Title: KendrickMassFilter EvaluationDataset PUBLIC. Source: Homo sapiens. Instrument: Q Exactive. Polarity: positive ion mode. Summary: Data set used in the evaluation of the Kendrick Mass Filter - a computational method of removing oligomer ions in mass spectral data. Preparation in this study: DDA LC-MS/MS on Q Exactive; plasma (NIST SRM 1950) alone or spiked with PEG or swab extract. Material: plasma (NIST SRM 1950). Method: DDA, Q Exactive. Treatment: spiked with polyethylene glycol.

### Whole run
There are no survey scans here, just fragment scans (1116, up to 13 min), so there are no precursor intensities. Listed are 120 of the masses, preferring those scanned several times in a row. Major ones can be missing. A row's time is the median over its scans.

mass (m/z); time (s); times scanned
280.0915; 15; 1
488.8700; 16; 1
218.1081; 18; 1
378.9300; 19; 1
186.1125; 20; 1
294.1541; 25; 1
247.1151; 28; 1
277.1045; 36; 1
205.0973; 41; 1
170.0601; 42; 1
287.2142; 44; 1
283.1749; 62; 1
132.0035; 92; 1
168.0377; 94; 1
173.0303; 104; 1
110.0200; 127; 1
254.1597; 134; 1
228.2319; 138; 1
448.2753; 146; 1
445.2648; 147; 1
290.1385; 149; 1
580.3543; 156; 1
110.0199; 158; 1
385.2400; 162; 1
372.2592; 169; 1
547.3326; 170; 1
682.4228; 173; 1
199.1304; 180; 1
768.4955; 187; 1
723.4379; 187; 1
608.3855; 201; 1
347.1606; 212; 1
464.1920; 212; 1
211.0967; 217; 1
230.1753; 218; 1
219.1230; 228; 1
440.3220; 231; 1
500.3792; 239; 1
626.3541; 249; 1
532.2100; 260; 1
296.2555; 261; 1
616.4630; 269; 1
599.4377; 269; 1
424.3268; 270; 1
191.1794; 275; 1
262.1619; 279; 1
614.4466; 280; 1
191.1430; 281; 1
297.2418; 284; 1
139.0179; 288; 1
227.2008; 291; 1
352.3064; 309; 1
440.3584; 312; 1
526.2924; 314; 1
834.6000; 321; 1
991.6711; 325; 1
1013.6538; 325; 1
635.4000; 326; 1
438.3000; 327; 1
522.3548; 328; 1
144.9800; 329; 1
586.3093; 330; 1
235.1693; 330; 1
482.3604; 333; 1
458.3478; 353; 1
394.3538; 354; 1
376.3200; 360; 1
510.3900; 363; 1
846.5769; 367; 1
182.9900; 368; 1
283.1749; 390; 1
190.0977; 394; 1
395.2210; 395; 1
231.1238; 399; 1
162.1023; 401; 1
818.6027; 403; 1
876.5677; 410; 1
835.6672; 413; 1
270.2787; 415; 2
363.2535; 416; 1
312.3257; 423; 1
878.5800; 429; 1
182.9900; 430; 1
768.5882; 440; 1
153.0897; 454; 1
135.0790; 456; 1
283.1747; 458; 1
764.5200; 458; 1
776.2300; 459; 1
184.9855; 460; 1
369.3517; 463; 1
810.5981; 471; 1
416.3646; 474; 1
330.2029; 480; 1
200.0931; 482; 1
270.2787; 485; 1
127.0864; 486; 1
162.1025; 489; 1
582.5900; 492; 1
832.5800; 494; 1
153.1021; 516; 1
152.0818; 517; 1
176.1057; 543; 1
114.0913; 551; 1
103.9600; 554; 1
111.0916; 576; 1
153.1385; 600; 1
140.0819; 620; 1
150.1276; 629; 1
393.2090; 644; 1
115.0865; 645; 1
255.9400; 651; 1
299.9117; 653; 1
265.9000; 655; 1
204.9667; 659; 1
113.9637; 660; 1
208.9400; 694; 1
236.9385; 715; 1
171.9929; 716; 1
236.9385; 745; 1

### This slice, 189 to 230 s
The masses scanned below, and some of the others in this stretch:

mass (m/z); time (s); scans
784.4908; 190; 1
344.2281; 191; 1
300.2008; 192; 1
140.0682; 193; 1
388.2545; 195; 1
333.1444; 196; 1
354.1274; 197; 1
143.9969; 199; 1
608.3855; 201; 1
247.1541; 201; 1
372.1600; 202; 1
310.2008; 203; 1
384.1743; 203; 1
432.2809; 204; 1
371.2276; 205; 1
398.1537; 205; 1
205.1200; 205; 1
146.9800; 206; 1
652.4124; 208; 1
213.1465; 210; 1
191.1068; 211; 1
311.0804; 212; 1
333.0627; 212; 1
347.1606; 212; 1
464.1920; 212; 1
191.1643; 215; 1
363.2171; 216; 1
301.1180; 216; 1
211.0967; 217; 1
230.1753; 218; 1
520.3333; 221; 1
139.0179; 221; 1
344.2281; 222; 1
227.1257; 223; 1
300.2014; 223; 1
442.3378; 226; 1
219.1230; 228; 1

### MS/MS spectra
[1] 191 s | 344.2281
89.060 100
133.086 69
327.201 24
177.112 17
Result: heptaethylene glycol, OCCOCCOCCOCCOCCOCCOCCO or a close isomer (C14H30O8, [M+NH4]+). Class: Organooxygen compounds.
Candidates for C14H30O8 [M+NH4]+, with the chance of each:
heptaethylene glycol, OCCOCCOCCOCCOCCOCCOCCO: 48%
none of these: 52%
Peak assignments:
89.060 = C4H9O2+
133.086 = C6H13O3+
177.112 = C8H17O4+
327.201 = C14H31O8+ (NH3 lost)

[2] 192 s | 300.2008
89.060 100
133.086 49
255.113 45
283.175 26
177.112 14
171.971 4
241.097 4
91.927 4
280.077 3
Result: Hexaethylene glycol, OCCOCCOCCOCCOCCOCCO or a close isomer (C12H26O7, [M+NH4]+). Class: Organooxygen compounds.
Candidates for C12H26O7 [M+NH4]+, with the chance of each:
Hexaethylene glycol, OCCOCCOCCOCCOCCOCCO: 45%
none of these: 55%
Peak assignments:
89.060 = C4H9O2+
133.086 = C6H13O3+
283.175 = C12H27O7+ (NH3 lost)

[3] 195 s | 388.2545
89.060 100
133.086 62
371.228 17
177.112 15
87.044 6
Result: Octaethylene glycol, OCCOCCOCCOCCOCCOCCOCCOCCO or a close isomer (C16H34O9, [M+NH4]+).
Candidates for C16H34O9 [M+NH4]+, with the chance of each:
Octaethylene glycol, OCCOCCOCCOCCOCCOCCOCCOCCO: 45%
none of these: 55%
Peak assignments:
87.044 = C4H7O2+
89.060 = C4H9O2+
133.086 = C6H13O3+
177.112 = C8H17O4+
371.228 = C16H35O9+ (NH3 lost)

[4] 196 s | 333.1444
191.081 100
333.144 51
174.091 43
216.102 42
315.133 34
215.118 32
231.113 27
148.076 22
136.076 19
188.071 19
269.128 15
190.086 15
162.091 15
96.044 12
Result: Ion C17H21N2O5+, likely [M+H]+ of C17H20N2O5; structure open.
Peak assignments:
96.044 = C5H6NO+
136.076 = C8H10NO+ (C9H11NO4 lost)
148.076 = C9H10NO+ (C8H11NO4 lost)
162.091 = C10H12NO+ (C7H9NO4 lost)
174.091 = C11H12NO+ (C6H9NO4 lost)
188.071 = C11H10NO2+ (C6H11NO3 lost)
190.086 = C11H12NO2+ (C6H9NO3 lost)
191.081 = C10H11N2O2+ (C7H10O3 lost)
215.118 = C13H15N2O+ (C4H6O4 lost)
216.102 = C13H14NO2+ (C4H7NO3 lost)
231.113 = C13H15N2O2+ (C4H6O3 lost)
269.128 = C16H17N2O2+ (CH2O2 + H2O lost)
315.133 = C17H19N2O4+ (H2O lost)
333.144 = C17H21N2O5+ precursor

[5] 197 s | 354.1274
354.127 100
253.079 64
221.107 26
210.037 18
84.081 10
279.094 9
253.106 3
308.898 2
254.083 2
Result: Ion C19H20N3O2S+, likely [M+H]+ of C19H19N3O2S; structure open.
Candidates for C19H19N3O2S [M+H]+, with the chance of each:
O=C(O)CN1CCN(C2=Nc3ccccc3Sc3ccccc32)CC1 (in silico): 20%
none of these: 80%
Peak assignments:
84.081 = C5H10N+
210.037 = C13H8NS+ (C6H12N2O2 lost)
221.107 = C15H13N2+ (C4H7NO2S lost)
253.079 = C15H13N2S+ (C4H7NO2 lost)
279.094 = C17H15N2S+ (C2H5NO2 lost)
354.127 = C19H20N3O2S+ precursor

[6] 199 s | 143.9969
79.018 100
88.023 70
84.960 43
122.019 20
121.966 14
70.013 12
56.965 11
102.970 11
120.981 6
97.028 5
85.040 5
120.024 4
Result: By mass alone: 97.028 C5H5O2+, 79.018 C5H3O+.

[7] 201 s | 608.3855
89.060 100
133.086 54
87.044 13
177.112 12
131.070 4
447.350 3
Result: HO-PEG13-OH, OCCOCCOCCOCCOCCOCCOCCOCCOCCOCCOCCOCCOCCO or a close isomer (C26H54O14, [M+NH4]+). Class: Organooxygen compounds.
Candidates for C26H54O14 [M+NH4]+, with the chance of each:
HO-PEG13-OH, OCCOCCOCCOCCOCCOCCOCCOCCOCCOCCOCCOCCOCCO: 49%
none of these: 51%
Peak assignments:
87.044 = C4H7O2+
89.060 = C4H9O2+
131.070 = C6H11O3+
133.086 = C6H13O3+
177.112 = C8H17O4+

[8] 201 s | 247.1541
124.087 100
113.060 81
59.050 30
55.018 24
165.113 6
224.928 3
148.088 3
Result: By mass alone: 124.087 C6H10N3+, 113.060 C6H9O2+, 59.050 C3H7O+, 55.018 C3H3O+.

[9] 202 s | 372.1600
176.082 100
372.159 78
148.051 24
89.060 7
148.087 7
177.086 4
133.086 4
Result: C19H22ClN5O, seen as [M+H]+; assigned to Trazodone, O=c1n(CCCN2CCN(c3cccc(Cl)c3)CC2)nc2ccccn12. Class: Diazinanes.
Candidates for C19H22ClN5O [M+H]+, with the chance of each:
Trazodone, O=c1n(CCCN2CCN(c3cccc(Cl)c3)CC2)nc2ccccn12: 99%
none of these: 1%
Peak assignments:
148.051 = C7H6N3O+
148.087 = C8H10N3+
176.082 = C9H10N3O+ (C10H13ClN2 lost)
372.159 = C19H23ClN5O+ precursor

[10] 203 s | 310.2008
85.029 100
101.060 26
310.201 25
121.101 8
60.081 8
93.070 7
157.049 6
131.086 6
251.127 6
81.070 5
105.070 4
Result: CAR 10:3, C17H27NO4, [M+H]+; acylcarnitine by its class-specific fragments. Double-bond position and branching are not determined.
Peak assignments:
60.081 = C3H10N+
81.070 = C6H9+
85.029 = C4H5O2+
93.070 = C7H9+
101.060 = C5H9O2+
121.101 = C9H13+ (C8H15NO4 lost)
131.086 = C10H11+ (C7H17NO4 lost)
157.049 = C7H9O4+ (C10H19N lost)
251.127 = C14H19O4+ (C3H9N lost)
310.201 = C17H28NO4+ precursor

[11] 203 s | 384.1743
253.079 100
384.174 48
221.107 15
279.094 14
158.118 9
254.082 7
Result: [M+H]+, C21H25N3O2S, OCCOCCN1CCN(C2=Nc3ccccc3Sc3ccccc32)CC1, Quetiapine [level 2].
Peak assignments:
158.118 = C8H16NO2+
221.107 = C15H13N2+ (C6H13NO2S lost)
253.079 = C15H13N2S+ (C6H13NO2 lost)
279.094 = C17H15N2S+ (C4H11NO2 lost)
384.174 = C21H26N3O2S+ precursor

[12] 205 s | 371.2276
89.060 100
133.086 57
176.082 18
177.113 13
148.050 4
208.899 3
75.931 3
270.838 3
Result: Octaethylene glycol, OCCOCCOCCOCCOCCOCCOCCOCCO or a close isomer (C16H34O9, [M+H]+). Class: Organooxygen compounds.
Candidates for C16H34O9 [M+H]+, with the chance of each:
Octaethylene glycol, OCCOCCOCCOCCOCCOCCOCCOCCO: 45%
none of these: 55%
Peak assignments:
89.060 = C4H9O2+
133.086 = C6H13O3+
177.113 = C8H17O4+ (C8H18O5 lost)

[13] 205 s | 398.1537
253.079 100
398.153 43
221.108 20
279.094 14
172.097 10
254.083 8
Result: [M+H]+ of C21H23N3O3S, probably O=C(O)COCCN1CCN(C2=Nc3ccccc3Sc3ccccc32)CC1. Class: Benzothiazepines.
Candidates for C21H23N3O3S [M+H]+, with the chance of each:
O=C(O)COCCN1CCN(C2=Nc3ccccc3Sc3ccccc32)CC1: 75%
none of these: 25%
Peak assignments:
172.097 = C8H14NO3+
221.108 = C15H13N2+ (C6H11NO3S lost)
253.079 = C15H13N2S+ (C6H11NO3 lost)
279.094 = C17H15N2S+ (C4H9NO3 lost)
398.153 = C21H24N3O3S+ precursor

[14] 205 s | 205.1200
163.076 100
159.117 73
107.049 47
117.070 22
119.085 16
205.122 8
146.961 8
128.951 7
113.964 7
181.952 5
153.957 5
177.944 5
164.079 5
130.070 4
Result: Unknown.

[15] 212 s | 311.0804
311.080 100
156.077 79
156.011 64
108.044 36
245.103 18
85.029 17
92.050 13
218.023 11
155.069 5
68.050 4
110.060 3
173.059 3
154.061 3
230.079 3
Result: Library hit: Sulfadimethoxine; C12H14N4O4S; [M+H]+; COc1cc(NS(=O)(=O)c2ccc(N)cc2)nc(OC)n1. Alternative with the same formula: Sulfadoxine (COc1ncnc(NS(=O)(=O)c2ccc(N)cc2)c1OC).
Peak assignments:
92.050 = C6H6N+
108.044 = C6H6NO+
110.060 = C6H8NO+
154.061 = C6H8N3O2+ (C6H7NO2S lost)
156.011 = C6H6NO2S+ (C6H9N3O2 lost)
156.077 = C6H10N3O2+ (C6H5NO2S lost)
218.023 = C6H8N3O4S+ (C6H7N lost)
245.103 = C12H13N4O2+ (H2O2S lost)
311.080 = C12H15N4O4S+ precursor

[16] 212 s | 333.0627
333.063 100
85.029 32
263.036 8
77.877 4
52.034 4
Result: Appears at about the same time as scan 15, and the two masses fit one molecule, C12H14N4O4S, as [M+H]+ there and [M+Na]+ here. [M+Na]+ of C12H14N4O4S, probably Sulfadimethoxine, COc1cc(NS(=O)(=O)c2ccc(N)cc2)nc(OC)n1. Class: Benzene and substituted derivatives. Another ion of the same compound would help confirm this.
Peak assignments:
85.029 = C4H5O2+
333.063 = C12H14N4NaO4S+ precursor

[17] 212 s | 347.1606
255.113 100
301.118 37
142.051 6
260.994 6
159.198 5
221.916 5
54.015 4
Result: Losses from the precursor: C2H6O to 301.118. Tentative formulas, best first: C18H23N2O5+ 0.24.

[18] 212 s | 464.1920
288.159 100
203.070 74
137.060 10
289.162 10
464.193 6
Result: Ion C23H30NO9+, likely [M+H]+ of C23H29NO9; structure open. Class: Organooxygen compounds.
Candidates for C23H29NO9 [M+H]+, with the chance of each:
COc1cc(C=CC=CC(=O)N2CCCCC2)ccc1OC1OC(C(=O)O)C(O)C(O)C1O (in silico): 21%
COc1ccc(C=CC=CC(=O)N2CCCCC2)cc1OC1OC(C(=O)O)C(O)C(O)C1O (in silico): 3%
none of these: 76%
Peak assignments:
137.060 = C8H9O2+
203.070 = C12H11O3+
288.159 = C17H22NO3+ (C6H8O6 lost)
464.193 = C23H30NO9+ precursor

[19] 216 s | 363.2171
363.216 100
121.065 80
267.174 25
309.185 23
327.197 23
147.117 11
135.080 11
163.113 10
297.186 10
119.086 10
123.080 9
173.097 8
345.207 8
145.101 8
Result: Formula C21H30O5, ion [M+H]+. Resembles Hydrocortisone (O=C1C=C2CCC3C(C(O)CC4(C)C3CCC4(O)C(=O)CO)C2(C)CC1) but not peak for peak; possibly an isomer. (Lipids and lipid-like molecules / Steroids and steroid derivatives).
Peak assignments:
121.065 = C8H9O+
123.080 = C8H11O+
135.080 = C9H11O+
267.174 = C19H23O+
297.186 = C20H25O2+
309.185 = C21H25O2+ (3 H2O lost)
327.197 = C21H27O3+ (2 H2O lost)
345.207 = C21H29O4+ (H2O lost)
363.216 = C21H31O5+ precursor

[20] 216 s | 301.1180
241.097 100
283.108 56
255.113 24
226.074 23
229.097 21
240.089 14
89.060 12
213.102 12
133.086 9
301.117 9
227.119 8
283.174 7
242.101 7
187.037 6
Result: Ion C16H17N2O4+, likely [M+H]+ of C16H16N2O4; structure open.
Candidates for C16H16N2O4 [M+H]+, with the chance of each:
C=CC1=C(C)C(=CC2=NC(=O)C(CCC(=O)O)=C2C)NC1=O: 16%
none of these: 84%
Peak assignments:
213.102 = C13H13N2O+ (C3H4O3 lost)
226.074 = C13H10N2O2+•
227.119 = C14H15N2O+ (C2H2O3 lost)
229.097 = C13H13N2O2+ (C3H4O2 lost)
240.089 = C14H12N2O2+•
241.097 = C14H13N2O2+ (C2H4O2 lost)
255.113 = C15H15N2O2+ (CH2O2 lost)
283.108 = C16H15N2O3+ (H2O lost)
301.117 = C16H17N2O4+ precursor

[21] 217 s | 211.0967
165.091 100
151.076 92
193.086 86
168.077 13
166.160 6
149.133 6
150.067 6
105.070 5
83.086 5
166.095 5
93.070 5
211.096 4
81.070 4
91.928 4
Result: [M+H]+ of C11H14O4; a weak lead is 3-(3,5-dimethoxyphenyl)propanoic acid, COc1cc(CCC(=O)O)cc(OC)c1 or something close to it. Class: Phenylpropanoic acids.
Candidates for C11H14O4 [M+H]+, with the chance of each:
3-(3,5-dimethoxyphenyl)propanoic acid, COc1cc(CCC(=O)O)cc(OC)c1: 38%
none of these: 62%
Peak assignments:
81.070 = C6H9+ (C5H6O4 lost)
83.086 = C6H11+ (C5H4O4 lost)
93.070 = C7H9+ (C4H6O4 lost)
105.070 = C8H9+ (C3H6O4 lost)
151.076 = C9H11O2+ (C2H4O2 lost)
165.091 = C10H13O2+ (CH2O2 lost)
168.077 = C9H12O3+•
193.086 = C11H13O3+ (H2O lost)
211.096 = C11H15O4+ precursor

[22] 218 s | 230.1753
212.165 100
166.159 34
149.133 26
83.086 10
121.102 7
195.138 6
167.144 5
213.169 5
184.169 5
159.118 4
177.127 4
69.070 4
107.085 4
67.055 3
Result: Ion C12H24NO3+, likely [M+H]+ of C12H23NO3; structure open. Class: Fatty Acyls.
Candidates for C12H23NO3 [M+H]+, with the chance of each:
12-amino-12-oxododecanoic acid, NC(=O)CCCCCCCCCCC(=O)O (in silico): 21%
none of these: 79%
Peak assignments:
83.086 = C6H11+ (C6H13NO3 lost)
121.102 = C9H13+
149.133 = C11H17+
159.118 = C12H15+
166.159 = C11H20N+ (CH2O2 + H2O lost)
167.144 = C11H19O+ (CH5NO2 lost)
184.169 = C11H22NO+ (CH2O2 lost)
195.138 = C12H19O2+ (H2O + NH3 lost)
212.165 = C12H22NO2+ (H2O lost)

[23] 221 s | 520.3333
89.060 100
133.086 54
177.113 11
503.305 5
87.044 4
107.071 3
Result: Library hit: undecaethylene glycol; C22H46O12; [M+NH4]+; OCCOCCOCCOCCOCCOCCOCCOCCOCCOCCOCCO.
Peak assignments:
87.044 = C4H7O2+
89.060 = C4H9O2+
133.086 = C6H13O3+
177.113 = C8H17O4+
503.305 = C22H47O12+ (NH3 lost)

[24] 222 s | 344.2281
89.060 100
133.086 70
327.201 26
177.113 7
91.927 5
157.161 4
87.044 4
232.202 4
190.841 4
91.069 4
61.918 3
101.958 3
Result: heptaethylene glycol, OCCOCCOCCOCCOCCOCCOCCO or a close isomer (C14H30O8, [M+NH4]+). Class: Organooxygen compounds.
Candidates for C14H30O8 [M+NH4]+, with the chance of each:
heptaethylene glycol, OCCOCCOCCOCCOCCOCCOCCO: 47%
none of these: 53%
Peak assignments:
87.044 = C4H7O2+
89.060 = C4H9O2+
133.086 = C6H13O3+
177.113 = C8H17O4+
327.201 = C14H31O8+ (NH3 lost)

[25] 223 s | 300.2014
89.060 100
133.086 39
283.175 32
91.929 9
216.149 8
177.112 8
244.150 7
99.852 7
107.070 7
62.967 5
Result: Hexaethylene glycol, OCCOCCOCCOCCOCCOCCO or a close isomer (C12H26O7, [M+NH4]+). Class: Organooxygen compounds.
Candidates for C12H26O7 [M+NH4]+, with the chance of each:
Hexaethylene glycol, OCCOCCOCCOCCOCCOCCO: 46%
none of these: 54%
Peak assignments:
89.060 = C4H9O2+
107.070 = C4H11O3+ (C8H19NO4 lost)
133.086 = C6H13O3+
283.175 = C12H27O7+ (NH3 lost)

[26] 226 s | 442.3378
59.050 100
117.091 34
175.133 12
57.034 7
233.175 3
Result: [M+NH4]+ of C21H44O8, probably PPG (7), CC(O)COC(C)COC(C)COC(C)COC(C)COC(C)COC(C)CO. Class: Organooxygen compounds.
Candidates for C21H44O8 [M+NH4]+, with the chance of each:
PPG (7), CC(O)COC(C)COC(C)COC(C)COC(C)COC(C)COC(C)CO: 86%
CC(O)COCC(C)OCC(C)OCC(C)OCC(C)OCC(C)OCC(C)O: 3%
none of these: 11%
Peak assignments:
57.034 = C3H5O+
59.050 = C3H7O+
117.091 = C6H13O2+
175.133 = C9H19O3+

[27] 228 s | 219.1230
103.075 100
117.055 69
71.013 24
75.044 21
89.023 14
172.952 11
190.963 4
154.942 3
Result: Ion C10H19O5+, likely [M+H]+ of C10H18O5; structure open.
Candidates for C10H18O5 [M+H]+, with the chance of each:
diethyl 2-ethoxy-2-methylpropanedioate, CCOC(=O)C(C)(OCC)C(=O)OCC: 7%
ethyl 4,4-diethoxy-2-oxobutanoate, CCOC(=O)C(=O)CC(OCC)OCC: 7%
ethyl 4,4-diethoxy-3-oxobutanoate, CCOC(=O)CC(=O)C(OCC)OCC: 4%
none of these: 82%
Peak assignments:
71.013 = C3H3O2+ (C7H16O3 lost)
75.044 = C3H7O2+ (C7H12O3 lost)
89.023 = C3H5O3+ (C7H14O2 lost)
103.075 = C5H11O2+ (C5H8O3 lost)
117.055 = C5H9O3+ (C5H10O2 lost)

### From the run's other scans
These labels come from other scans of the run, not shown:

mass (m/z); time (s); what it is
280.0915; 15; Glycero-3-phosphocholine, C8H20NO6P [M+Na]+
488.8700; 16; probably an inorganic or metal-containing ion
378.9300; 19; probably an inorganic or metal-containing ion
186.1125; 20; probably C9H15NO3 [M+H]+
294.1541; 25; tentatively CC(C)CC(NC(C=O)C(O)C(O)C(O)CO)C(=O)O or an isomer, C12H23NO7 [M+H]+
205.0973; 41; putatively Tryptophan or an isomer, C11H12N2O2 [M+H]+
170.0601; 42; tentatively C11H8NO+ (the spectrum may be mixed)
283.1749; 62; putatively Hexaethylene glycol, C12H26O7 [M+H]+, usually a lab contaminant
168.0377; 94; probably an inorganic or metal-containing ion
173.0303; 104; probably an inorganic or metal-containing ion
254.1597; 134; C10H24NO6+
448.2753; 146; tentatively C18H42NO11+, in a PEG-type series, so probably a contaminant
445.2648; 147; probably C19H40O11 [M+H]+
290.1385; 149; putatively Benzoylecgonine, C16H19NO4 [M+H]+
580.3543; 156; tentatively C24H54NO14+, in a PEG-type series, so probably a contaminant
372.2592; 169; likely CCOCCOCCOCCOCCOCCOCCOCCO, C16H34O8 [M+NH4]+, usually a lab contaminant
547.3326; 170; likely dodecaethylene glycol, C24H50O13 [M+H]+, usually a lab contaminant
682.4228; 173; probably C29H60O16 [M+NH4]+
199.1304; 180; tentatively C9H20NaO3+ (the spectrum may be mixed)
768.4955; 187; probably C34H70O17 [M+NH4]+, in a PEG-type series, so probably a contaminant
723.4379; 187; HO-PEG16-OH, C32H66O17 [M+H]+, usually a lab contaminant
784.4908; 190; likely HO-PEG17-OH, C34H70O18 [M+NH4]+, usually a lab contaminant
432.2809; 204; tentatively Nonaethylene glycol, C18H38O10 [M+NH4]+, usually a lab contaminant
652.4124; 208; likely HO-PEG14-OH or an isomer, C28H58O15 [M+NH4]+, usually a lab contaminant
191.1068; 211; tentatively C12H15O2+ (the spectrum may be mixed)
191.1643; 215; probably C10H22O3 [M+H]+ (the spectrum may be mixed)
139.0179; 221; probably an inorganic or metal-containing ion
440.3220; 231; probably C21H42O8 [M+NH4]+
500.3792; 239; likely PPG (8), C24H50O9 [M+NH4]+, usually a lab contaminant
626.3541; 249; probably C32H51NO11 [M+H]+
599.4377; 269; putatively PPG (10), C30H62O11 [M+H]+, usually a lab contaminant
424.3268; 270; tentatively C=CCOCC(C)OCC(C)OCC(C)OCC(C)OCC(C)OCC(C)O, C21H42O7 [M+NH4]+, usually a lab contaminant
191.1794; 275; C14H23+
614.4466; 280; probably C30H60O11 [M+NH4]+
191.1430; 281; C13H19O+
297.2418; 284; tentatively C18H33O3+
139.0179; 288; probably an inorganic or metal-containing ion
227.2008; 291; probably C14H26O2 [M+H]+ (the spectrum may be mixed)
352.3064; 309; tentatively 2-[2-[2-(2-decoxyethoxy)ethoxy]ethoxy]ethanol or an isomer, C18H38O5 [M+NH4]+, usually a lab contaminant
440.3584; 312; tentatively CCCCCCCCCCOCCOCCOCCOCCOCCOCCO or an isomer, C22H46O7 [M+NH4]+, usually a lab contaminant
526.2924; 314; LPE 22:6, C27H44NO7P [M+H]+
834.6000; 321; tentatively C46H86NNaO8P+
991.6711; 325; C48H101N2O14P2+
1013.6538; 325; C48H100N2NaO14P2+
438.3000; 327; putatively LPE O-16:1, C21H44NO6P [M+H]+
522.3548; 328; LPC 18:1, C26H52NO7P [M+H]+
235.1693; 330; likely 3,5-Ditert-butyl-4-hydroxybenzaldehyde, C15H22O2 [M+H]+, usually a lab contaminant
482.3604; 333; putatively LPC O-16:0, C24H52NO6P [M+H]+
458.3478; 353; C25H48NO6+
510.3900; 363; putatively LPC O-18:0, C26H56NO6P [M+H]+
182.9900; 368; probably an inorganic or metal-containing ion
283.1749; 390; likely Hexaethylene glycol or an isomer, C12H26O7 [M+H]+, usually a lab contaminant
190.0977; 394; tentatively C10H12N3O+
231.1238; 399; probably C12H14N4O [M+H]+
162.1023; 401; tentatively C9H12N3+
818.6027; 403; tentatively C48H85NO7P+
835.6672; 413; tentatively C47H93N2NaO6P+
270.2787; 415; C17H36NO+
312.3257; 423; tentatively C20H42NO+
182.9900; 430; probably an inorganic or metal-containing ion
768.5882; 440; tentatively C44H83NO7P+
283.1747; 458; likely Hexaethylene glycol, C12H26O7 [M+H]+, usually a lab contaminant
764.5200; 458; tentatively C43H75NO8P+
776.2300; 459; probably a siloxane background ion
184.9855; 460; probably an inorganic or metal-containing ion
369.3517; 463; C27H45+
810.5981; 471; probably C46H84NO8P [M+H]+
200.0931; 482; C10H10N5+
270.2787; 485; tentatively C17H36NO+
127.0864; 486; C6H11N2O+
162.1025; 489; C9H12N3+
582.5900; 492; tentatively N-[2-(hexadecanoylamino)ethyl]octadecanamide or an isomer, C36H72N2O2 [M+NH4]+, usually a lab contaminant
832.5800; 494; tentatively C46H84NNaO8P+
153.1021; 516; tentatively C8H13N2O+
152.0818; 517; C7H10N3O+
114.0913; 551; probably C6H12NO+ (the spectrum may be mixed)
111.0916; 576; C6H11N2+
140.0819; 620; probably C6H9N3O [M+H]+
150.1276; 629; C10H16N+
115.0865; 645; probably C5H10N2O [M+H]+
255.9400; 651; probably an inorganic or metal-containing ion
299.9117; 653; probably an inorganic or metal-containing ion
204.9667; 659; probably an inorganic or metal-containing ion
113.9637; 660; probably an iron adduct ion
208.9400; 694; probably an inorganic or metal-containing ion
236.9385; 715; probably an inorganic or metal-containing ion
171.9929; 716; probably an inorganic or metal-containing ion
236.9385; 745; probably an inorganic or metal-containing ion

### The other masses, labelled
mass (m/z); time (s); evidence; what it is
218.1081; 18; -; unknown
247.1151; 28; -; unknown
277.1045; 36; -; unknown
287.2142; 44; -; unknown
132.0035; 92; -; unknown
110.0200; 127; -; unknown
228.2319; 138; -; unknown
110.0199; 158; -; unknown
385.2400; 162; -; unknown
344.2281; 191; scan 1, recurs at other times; heptaethylene glycol or an isomer, C14H30O8 [M+NH4]+, usually a lab contaminant (perhaps background, or a peak's tail)
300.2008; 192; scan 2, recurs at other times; Hexaethylene glycol or an isomer, C12H26O7 [M+NH4]+, usually a lab contaminant (perhaps background, or a peak's tail)
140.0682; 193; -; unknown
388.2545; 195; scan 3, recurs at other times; Octaethylene glycol or an isomer, C16H34O9 [M+NH4]+, usually a lab contaminant (perhaps background, or a peak's tail)
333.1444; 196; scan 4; probably C17H20N2O5 [M+H]+
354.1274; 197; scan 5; probably C19H19N3O2S [M+H]+
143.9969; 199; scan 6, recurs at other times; unknown (perhaps background, or a peak's tail)
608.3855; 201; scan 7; HO-PEG13-OH or an isomer, C26H54O14 [M+NH4]+, usually a lab contaminant
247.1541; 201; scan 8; unknown
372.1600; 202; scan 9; Trazodone, C19H22ClN5O [M+H]+
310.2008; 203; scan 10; CAR 10:3, C17H27NO4 [M+H]+
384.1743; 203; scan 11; putatively Quetiapine, C21H25N3O2S [M+H]+
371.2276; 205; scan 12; Octaethylene glycol or an isomer, C16H34O9 [M+H]+, usually a lab contaminant
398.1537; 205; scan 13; likely O=C(O)COCCN1CCN(C2=Nc3ccccc3Sc3ccccc32)CC1, C21H23N3O3S [M+H]+
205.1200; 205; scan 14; unknown
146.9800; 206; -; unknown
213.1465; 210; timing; probably [M+Na]+ of the molecule that gives 191.1643 (C10H22O3)
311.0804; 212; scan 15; putatively Sulfadimethoxine or an isomer, C12H14N4O4S [M+H]+, often an added standard
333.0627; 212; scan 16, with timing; probably [M+Na]+ of the molecule that gives 311.0804 (putatively Sulfadimethoxine or an isomer), often an added standard
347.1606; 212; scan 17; unknown
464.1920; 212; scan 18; probably C23H29NO9 [M+H]+
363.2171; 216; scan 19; tentatively Hydrocortisone or an isomer, C21H30O5 [M+H]+
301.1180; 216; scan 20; probably C16H16N2O4 [M+H]+
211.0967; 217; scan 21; tentatively 3-(3,5-dimethoxyphenyl)propanoic acid or an isomer, C11H14O4 [M+H]+
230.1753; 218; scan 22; probably C12H23NO3 [M+H]+
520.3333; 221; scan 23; putatively undecaethylene glycol, C22H46O12 [M+NH4]+, usually a lab contaminant
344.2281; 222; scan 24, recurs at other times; heptaethylene glycol or an isomer, C14H30O8 [M+NH4]+, usually a lab contaminant (perhaps background, or a peak's tail)
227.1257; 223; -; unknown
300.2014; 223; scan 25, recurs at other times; Hexaethylene glycol or an isomer, C12H26O7 [M+NH4]+, usually a lab contaminant (perhaps background, or a peak's tail)
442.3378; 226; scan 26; likely PPG (7), C21H44O8 [M+NH4]+, usually a lab contaminant
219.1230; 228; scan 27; probably C10H18O5 [M+H]+
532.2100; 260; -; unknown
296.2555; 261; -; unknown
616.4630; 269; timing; probably [M+NH4]+ of the molecule that gives 599.4377 (putatively PPG (10)), usually a lab contaminant
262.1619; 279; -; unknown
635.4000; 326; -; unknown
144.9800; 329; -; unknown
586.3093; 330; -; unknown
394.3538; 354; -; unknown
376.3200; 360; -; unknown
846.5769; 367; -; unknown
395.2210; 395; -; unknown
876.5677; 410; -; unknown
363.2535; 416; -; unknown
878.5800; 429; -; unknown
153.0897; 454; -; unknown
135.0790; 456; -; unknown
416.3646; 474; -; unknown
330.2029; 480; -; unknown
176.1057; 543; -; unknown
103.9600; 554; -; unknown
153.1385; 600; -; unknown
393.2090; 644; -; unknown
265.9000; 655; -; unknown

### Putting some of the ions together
- At 212 s, 2 masses probably come from one molecule, putatively Sulfadimethoxine or an isomer (C12H14N4O4S), often an added standard: 311.0804 [M+H]+ and 333.0627 [M+Na]+.
- At 215 s, 2 masses probably come from one molecule, C10H22O3: 191.1643 [M+H]+ and 213.1465 [M+Na]+.
- At 269 s, 2 masses probably come from one molecule, putatively PPG (10) (C30H62O11), usually a lab contaminant: 599.4377 [M+H]+ and 616.4630 [M+NH4]+.